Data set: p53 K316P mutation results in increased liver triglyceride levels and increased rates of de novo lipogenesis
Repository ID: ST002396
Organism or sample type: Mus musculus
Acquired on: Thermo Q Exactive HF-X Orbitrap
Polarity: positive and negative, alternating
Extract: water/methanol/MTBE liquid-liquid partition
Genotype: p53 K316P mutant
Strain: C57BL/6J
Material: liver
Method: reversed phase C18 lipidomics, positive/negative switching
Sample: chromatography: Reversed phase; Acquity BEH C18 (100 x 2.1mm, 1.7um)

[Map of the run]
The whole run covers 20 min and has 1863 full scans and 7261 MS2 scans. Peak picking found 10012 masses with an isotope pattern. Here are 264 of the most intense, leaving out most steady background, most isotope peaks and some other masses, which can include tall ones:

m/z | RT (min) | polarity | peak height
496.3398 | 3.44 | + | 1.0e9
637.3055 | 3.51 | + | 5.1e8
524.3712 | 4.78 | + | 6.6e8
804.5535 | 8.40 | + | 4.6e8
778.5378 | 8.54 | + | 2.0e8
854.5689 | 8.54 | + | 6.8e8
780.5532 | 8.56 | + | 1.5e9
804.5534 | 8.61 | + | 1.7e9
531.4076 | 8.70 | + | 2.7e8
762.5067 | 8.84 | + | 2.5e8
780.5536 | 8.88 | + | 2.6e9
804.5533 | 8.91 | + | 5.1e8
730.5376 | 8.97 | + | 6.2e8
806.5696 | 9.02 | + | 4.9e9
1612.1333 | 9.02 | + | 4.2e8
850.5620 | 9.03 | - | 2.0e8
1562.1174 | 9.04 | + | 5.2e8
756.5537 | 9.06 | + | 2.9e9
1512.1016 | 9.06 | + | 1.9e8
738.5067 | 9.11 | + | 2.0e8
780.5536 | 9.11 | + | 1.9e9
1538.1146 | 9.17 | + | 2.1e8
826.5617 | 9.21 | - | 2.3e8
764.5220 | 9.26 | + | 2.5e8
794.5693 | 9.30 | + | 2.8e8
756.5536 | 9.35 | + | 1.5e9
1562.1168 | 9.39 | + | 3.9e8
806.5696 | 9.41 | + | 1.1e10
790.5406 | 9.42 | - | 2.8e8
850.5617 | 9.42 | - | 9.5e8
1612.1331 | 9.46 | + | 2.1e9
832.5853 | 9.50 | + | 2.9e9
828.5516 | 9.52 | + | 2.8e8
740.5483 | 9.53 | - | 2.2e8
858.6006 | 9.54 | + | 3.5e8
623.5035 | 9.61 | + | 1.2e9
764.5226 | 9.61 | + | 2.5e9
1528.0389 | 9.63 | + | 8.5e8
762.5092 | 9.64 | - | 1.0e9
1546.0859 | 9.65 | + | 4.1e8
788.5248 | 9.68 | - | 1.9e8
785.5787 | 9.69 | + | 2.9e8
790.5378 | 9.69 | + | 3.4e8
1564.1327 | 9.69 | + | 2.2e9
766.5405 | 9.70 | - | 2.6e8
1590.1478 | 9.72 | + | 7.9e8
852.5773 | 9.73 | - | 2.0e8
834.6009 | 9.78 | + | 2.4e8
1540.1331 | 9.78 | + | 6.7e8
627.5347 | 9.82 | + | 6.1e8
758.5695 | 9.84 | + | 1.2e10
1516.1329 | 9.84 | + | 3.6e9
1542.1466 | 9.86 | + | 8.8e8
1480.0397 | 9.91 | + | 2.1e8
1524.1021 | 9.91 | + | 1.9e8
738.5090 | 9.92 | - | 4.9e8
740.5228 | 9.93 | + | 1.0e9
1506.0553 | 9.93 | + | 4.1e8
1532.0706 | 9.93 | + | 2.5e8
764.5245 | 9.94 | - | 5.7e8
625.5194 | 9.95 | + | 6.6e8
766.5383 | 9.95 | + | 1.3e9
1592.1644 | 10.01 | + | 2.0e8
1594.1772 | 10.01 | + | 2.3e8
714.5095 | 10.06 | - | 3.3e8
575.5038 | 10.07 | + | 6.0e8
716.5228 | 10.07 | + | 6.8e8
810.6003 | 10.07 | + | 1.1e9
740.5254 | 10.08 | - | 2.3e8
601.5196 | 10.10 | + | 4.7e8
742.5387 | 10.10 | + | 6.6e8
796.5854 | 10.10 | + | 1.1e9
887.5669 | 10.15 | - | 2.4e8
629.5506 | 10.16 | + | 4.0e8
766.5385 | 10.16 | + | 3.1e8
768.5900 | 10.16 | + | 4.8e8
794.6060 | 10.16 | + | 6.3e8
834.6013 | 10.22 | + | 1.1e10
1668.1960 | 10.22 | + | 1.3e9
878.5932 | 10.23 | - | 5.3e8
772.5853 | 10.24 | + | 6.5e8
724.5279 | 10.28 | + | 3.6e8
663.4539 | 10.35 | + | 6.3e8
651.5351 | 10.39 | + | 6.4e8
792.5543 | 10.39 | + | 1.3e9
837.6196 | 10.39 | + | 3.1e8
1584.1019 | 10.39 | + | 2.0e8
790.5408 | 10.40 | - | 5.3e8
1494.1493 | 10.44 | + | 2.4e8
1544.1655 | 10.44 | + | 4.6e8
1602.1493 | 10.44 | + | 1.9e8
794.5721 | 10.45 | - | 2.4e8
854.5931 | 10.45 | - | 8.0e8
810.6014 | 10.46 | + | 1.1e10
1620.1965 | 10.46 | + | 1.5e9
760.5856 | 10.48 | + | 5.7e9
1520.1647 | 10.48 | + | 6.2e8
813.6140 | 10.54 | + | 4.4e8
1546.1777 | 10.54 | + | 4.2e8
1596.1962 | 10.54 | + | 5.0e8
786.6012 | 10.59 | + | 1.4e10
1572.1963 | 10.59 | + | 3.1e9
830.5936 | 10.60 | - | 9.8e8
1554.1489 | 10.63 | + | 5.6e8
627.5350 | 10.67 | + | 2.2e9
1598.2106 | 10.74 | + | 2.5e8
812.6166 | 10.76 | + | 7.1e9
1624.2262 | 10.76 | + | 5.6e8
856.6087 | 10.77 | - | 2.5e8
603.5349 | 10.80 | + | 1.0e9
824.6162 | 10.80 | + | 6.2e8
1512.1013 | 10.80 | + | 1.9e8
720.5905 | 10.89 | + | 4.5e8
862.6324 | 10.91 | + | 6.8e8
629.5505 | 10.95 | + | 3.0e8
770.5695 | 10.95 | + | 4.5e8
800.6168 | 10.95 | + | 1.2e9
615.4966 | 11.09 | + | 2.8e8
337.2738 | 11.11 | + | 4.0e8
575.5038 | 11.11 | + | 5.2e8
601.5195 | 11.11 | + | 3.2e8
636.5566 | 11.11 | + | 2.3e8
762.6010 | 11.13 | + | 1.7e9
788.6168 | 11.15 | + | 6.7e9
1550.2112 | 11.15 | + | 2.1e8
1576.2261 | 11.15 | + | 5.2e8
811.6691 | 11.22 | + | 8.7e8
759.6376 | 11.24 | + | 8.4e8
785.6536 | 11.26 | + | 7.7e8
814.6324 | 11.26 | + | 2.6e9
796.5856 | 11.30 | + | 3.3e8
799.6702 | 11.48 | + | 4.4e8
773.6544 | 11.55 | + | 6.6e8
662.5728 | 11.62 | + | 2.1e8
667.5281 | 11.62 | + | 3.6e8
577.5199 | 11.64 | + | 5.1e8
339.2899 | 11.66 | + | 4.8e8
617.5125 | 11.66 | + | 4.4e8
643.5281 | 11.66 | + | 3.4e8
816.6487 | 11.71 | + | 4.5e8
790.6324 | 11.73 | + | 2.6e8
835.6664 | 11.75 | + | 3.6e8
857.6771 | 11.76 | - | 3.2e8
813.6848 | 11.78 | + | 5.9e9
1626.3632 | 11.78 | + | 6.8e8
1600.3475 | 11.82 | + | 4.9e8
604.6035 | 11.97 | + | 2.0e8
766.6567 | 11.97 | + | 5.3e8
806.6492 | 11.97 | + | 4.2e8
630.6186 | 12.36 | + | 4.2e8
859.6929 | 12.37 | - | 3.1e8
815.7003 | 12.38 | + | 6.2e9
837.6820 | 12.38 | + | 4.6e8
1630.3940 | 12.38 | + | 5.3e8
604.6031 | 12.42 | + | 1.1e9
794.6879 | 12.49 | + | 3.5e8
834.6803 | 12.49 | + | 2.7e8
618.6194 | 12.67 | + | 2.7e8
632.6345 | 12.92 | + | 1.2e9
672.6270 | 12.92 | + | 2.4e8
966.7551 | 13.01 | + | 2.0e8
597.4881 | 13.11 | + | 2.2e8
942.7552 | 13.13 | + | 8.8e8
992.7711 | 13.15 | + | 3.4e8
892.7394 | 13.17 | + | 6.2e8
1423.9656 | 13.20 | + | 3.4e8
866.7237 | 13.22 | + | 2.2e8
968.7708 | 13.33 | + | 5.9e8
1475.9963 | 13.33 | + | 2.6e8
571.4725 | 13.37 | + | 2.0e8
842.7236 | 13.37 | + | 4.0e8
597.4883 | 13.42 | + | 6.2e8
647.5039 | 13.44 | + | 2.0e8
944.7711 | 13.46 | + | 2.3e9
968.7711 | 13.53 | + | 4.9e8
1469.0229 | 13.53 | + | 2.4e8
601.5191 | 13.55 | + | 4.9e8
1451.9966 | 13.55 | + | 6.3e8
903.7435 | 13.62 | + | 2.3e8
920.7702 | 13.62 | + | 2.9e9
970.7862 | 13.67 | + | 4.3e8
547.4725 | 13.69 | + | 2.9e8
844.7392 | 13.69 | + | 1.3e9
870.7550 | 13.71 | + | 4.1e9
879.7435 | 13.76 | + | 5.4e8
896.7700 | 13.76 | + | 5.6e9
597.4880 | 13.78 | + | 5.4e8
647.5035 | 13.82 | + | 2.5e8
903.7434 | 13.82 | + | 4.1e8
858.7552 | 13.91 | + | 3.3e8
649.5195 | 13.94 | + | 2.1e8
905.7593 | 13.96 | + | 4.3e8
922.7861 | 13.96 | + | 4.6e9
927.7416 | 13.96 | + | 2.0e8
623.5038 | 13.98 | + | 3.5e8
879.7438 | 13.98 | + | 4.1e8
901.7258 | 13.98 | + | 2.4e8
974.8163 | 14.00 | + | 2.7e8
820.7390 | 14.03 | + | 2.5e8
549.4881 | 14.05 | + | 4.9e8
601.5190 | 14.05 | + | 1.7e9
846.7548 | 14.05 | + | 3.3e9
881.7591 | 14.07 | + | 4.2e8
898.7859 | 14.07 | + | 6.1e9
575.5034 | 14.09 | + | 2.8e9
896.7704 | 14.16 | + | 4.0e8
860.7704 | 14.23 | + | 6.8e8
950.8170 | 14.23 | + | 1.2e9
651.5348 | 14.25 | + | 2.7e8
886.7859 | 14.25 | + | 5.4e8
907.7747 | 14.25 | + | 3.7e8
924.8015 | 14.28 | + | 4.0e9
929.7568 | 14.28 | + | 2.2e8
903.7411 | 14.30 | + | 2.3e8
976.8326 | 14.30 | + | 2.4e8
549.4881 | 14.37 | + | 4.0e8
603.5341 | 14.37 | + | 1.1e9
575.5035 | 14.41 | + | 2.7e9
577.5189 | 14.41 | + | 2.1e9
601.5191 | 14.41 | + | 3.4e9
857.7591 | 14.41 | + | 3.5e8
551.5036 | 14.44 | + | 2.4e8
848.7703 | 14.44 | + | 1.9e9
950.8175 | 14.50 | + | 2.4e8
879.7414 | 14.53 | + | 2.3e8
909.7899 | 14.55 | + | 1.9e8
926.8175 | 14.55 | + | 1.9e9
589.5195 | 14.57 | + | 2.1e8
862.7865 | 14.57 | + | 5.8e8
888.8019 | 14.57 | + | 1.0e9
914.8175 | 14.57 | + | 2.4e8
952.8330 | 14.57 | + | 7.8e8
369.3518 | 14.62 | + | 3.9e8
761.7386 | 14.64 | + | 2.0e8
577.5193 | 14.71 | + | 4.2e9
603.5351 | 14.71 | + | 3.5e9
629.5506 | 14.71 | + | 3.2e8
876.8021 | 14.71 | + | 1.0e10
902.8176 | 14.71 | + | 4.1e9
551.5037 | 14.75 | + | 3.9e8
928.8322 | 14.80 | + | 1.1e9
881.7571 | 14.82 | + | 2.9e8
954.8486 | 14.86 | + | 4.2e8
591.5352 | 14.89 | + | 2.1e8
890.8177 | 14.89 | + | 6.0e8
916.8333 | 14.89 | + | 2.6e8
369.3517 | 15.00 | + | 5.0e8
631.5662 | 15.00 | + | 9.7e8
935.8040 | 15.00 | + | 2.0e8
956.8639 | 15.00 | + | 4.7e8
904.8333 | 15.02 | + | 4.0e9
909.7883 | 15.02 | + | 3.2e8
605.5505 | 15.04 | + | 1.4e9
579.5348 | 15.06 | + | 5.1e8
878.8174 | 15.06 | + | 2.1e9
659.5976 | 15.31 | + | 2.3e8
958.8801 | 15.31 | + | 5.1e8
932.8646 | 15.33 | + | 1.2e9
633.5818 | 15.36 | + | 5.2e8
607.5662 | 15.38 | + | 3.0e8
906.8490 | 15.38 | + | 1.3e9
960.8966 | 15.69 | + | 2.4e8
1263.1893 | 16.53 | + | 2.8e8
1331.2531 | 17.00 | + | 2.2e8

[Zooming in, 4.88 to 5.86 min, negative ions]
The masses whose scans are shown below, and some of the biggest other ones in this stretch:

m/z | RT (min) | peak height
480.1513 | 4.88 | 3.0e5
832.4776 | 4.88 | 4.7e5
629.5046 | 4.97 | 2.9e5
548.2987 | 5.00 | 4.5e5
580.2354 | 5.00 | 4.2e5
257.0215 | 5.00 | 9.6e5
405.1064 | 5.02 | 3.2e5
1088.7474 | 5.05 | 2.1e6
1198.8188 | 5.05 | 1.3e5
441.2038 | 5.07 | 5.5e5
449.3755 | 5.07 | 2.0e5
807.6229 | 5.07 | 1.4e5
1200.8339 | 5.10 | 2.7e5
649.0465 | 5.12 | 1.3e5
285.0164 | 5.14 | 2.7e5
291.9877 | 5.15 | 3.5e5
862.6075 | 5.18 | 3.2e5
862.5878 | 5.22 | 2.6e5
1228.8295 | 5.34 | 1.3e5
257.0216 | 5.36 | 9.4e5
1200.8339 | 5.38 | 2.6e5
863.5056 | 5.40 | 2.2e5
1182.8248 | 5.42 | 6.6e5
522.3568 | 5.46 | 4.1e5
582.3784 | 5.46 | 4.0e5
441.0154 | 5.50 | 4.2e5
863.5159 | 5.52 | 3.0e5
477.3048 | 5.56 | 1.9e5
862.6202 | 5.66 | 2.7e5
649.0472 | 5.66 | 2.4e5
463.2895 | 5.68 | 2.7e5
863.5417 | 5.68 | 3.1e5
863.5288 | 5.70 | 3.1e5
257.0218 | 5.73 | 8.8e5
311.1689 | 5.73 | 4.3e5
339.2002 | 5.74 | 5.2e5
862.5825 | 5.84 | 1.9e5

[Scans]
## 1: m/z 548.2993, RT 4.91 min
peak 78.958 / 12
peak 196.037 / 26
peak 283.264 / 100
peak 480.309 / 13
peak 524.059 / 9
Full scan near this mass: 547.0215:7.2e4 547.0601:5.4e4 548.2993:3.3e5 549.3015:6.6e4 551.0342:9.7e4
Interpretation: Ranked ion formulas (unconfirmed): C34H43FNO2S-, score 0.10.

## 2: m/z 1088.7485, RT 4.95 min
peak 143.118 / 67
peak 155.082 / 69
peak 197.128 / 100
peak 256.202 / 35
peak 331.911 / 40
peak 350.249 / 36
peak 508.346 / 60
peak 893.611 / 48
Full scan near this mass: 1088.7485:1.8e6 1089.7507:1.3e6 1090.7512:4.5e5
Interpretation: Best ion formula, uncertain: C55H98N11O11-. A better scan would help confirm this.
Assigned peaks:
  155.082 C5H9N5O-•

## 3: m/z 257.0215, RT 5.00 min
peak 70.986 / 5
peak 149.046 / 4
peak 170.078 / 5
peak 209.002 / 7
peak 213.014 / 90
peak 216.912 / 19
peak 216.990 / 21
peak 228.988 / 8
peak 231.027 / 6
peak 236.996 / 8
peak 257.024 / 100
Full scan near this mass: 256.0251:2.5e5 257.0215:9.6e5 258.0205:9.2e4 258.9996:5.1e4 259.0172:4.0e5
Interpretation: Probably not a sample metabolite as such: nickel adduct ion, NiC6H16N2O3Cl-. A better scan would help confirm this.

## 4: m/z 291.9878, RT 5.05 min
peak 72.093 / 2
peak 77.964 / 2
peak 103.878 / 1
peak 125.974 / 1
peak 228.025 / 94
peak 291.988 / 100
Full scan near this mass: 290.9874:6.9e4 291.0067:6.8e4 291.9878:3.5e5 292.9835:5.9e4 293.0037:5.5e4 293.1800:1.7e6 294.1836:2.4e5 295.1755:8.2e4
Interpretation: Likely formula C8H5F6NO2S ([M-H]-, ion C8H4F6NO2S-). Likely class: Benzene and substituted derivatives.
Assigned peaks:
  291.988 precursor
  228.025 C8H4F6N- (O2S lost)
Structure candidates for C8H5F6NO2S [M-H]-, most likely first:
  0.22 3,5-bis(trifluoromethyl)benzenesulfonamide, NS(=O)(=O)c1cc(C(F)(F)F)cc(C(F)(F)F)c1
  0.06 2,5-bis(trifluoromethyl)benzenesulfonamide, NS(=O)(=O)c1cc(C(F)(F)F)ccc1C(F)(F)F
  0.05 2,4-bis(trifluoromethyl)benzenesulfonamide, NS(=O)(=O)c1ccc(C(F)(F)F)cc1C(F)(F)F
  0.67 none of these

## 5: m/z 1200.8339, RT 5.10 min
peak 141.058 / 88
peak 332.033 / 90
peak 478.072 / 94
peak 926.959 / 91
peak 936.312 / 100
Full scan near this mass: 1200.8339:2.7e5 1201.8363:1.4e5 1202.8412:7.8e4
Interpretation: Best ion formula, uncertain: C62H110N11O12-.
Assigned peaks:
  141.058 C10H7N-•

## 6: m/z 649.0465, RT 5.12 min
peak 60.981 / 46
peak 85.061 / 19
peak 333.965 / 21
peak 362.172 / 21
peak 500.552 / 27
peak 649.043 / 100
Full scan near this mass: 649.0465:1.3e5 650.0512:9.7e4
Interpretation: Likely inorganic or metal-containing ion.

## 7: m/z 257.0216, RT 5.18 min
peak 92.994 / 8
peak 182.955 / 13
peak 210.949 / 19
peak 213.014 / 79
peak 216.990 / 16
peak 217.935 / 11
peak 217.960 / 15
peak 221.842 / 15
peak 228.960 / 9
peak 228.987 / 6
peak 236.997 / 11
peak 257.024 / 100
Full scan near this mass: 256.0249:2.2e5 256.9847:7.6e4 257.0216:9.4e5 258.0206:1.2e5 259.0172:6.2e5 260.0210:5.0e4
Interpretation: Probably not a sample metabolite as such: nickel adduct ion, NiC6H16N2O3Cl-.

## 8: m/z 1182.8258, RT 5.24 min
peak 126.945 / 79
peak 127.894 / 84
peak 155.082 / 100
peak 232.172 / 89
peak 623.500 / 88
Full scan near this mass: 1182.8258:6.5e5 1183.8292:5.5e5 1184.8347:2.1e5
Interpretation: Best ion formula, uncertain: C62H108N11O11-. This ion alone may not settle the call. Much of the strong signal is not assigned to this ion.

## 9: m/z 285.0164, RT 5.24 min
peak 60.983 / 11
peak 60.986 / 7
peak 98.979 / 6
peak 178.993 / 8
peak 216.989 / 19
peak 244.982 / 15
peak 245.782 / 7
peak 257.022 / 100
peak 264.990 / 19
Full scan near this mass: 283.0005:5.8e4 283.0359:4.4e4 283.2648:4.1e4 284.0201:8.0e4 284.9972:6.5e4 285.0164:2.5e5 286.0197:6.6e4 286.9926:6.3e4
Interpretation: Precursor loses CO to 257.022. Ranked ion formulas (unconfirmed): C14H9N2OS2-, score 0.09.

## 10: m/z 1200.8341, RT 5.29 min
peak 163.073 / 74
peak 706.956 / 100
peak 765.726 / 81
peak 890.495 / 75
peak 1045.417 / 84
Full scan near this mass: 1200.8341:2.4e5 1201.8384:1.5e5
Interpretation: Best ion formula, uncertain: C62H110N11O12-.

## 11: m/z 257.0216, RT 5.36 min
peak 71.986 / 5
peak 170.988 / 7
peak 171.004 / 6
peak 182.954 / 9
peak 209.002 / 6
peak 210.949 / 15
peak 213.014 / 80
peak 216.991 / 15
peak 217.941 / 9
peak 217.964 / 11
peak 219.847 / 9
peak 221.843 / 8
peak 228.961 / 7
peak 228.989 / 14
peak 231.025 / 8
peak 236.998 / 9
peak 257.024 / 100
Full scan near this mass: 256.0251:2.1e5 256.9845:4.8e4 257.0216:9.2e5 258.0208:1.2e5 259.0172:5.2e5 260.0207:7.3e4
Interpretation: Probably not a sample metabolite as such: nickel adduct ion, NiC6H16N2O3Cl-.

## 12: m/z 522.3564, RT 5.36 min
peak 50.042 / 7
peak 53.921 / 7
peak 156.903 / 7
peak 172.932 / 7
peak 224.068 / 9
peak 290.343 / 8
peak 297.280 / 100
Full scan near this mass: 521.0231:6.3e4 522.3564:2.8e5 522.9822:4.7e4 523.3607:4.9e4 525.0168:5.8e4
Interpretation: Composition C26H53NO7P-; not identified further.
Assigned peaks:
  297.280 C19H37O2-

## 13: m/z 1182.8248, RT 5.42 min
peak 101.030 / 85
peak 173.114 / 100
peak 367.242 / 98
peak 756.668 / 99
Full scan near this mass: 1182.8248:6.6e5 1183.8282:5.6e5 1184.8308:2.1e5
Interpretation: Best ion formula, uncertain: C62H108N11O11-. This ion alone may not settle the call.
Assigned peaks:
  367.242 C12H31N8O5-

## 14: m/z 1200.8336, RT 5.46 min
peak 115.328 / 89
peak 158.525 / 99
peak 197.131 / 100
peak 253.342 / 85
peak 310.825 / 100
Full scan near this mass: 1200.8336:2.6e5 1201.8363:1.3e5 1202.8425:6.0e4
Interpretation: Best ion formula, uncertain: C62H110N11O12-. A better scan would help confirm this. Much of the strong signal is not assigned to this ion.

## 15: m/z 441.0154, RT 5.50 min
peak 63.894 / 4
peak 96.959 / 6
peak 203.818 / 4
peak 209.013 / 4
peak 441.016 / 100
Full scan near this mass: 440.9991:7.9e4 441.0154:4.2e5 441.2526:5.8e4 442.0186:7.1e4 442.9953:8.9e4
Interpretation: Likely inorganic or metal-containing ion.

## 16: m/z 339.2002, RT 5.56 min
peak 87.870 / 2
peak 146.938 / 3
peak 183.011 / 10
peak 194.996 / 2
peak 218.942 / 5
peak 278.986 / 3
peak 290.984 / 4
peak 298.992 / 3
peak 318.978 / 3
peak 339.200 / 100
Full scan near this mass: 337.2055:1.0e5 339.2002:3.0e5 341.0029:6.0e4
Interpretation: Likely formula C19H32O3S ([M-H]-, ion C19H31O3S-).

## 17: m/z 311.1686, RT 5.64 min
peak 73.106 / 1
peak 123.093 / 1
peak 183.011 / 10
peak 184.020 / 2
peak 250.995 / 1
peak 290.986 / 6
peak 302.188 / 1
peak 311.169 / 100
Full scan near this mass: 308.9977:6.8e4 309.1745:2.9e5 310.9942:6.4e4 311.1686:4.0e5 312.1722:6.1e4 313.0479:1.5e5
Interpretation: Composition C17H27O3S-; not identified further.

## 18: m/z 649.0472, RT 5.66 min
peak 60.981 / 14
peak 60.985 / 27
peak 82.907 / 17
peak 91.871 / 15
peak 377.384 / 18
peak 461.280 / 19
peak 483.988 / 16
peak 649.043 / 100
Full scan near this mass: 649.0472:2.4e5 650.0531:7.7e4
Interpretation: Likely inorganic or metal-containing ion.

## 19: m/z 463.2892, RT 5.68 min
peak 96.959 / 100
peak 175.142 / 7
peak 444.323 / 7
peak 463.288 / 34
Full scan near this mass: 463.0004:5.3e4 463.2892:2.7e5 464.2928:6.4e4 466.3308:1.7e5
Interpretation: Best ion formula, uncertain: C27H43O4S-.

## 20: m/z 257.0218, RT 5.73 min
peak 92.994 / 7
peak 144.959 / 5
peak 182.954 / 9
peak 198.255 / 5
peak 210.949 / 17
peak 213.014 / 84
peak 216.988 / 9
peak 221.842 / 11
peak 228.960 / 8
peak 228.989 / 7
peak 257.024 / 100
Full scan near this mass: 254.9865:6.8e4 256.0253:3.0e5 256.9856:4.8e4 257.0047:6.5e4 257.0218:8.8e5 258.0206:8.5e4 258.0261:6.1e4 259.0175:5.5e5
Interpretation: Probably not a sample metabolite as such: nickel adduct ion, NiC6H16N2O3Cl-.

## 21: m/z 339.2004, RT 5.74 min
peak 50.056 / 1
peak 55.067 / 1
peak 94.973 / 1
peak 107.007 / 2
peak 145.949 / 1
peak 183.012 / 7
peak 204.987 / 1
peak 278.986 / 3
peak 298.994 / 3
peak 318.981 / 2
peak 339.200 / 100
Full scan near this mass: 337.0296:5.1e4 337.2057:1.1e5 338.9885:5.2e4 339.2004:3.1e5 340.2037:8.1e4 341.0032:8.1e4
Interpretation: Best ion formula, uncertain: C19H31O3S-. A better scan would help confirm this.

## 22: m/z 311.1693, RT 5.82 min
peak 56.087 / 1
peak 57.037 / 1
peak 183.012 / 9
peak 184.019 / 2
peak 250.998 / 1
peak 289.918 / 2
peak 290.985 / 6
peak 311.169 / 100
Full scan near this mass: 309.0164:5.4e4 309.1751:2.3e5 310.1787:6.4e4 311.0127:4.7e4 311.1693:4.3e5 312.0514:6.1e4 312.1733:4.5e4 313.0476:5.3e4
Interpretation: Composition C17H27O3S-; not identified further.

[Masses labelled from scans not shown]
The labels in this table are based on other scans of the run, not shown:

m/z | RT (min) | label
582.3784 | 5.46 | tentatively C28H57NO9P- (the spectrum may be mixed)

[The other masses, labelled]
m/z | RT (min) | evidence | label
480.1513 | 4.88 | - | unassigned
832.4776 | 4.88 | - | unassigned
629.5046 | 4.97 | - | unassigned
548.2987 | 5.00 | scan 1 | unassigned
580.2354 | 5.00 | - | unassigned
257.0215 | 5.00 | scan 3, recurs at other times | probably a nickel adduct ion (perhaps background, or a peak's tail)
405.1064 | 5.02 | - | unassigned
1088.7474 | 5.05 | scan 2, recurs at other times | tentatively C55H98N11O11- (perhaps background, or a peak's tail)
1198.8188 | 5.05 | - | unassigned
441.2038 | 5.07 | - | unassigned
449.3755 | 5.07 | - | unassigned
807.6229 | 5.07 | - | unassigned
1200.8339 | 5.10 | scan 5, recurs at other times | tentatively C62H110N11O12- (perhaps background, or a peak's tail)
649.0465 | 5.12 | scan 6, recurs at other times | probably an inorganic or metal-containing ion (perhaps background, or a peak's tail)
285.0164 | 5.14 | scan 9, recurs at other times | unassigned (perhaps background, or a peak's tail)
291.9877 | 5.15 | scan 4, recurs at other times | probably C8H5F6NO2S [M-H]- (perhaps background, or a peak's tail)
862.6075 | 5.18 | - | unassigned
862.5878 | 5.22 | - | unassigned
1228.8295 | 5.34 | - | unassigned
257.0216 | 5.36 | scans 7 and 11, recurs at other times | probably a nickel adduct ion (perhaps background, or a peak's tail)
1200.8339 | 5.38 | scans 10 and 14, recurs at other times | tentatively C62H110N11O12- (perhaps background, or a peak's tail)
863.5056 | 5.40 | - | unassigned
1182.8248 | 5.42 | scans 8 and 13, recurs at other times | tentatively C62H108N11O11- (the spectrum may be mixed) (perhaps background, or a peak's tail)
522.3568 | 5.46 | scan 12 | C26H53NO7P-
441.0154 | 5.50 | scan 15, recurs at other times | probably an inorganic or metal-containing ion (perhaps background, or a peak's tail)
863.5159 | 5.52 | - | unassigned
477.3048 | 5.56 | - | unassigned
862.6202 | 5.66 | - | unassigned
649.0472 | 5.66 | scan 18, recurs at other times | probably an inorganic or metal-containing ion (perhaps background, or a peak's tail)
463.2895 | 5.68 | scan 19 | tentatively C27H43O4S-
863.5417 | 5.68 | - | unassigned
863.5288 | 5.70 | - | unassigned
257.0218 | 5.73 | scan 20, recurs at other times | probably a nickel adduct ion (perhaps background, or a peak's tail)
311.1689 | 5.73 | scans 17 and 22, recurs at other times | probably C17H27O3S- (perhaps background, or a peak's tail)
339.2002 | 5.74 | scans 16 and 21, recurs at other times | probably C19H32O3S [M-H]- (perhaps background, or a peak's tail)
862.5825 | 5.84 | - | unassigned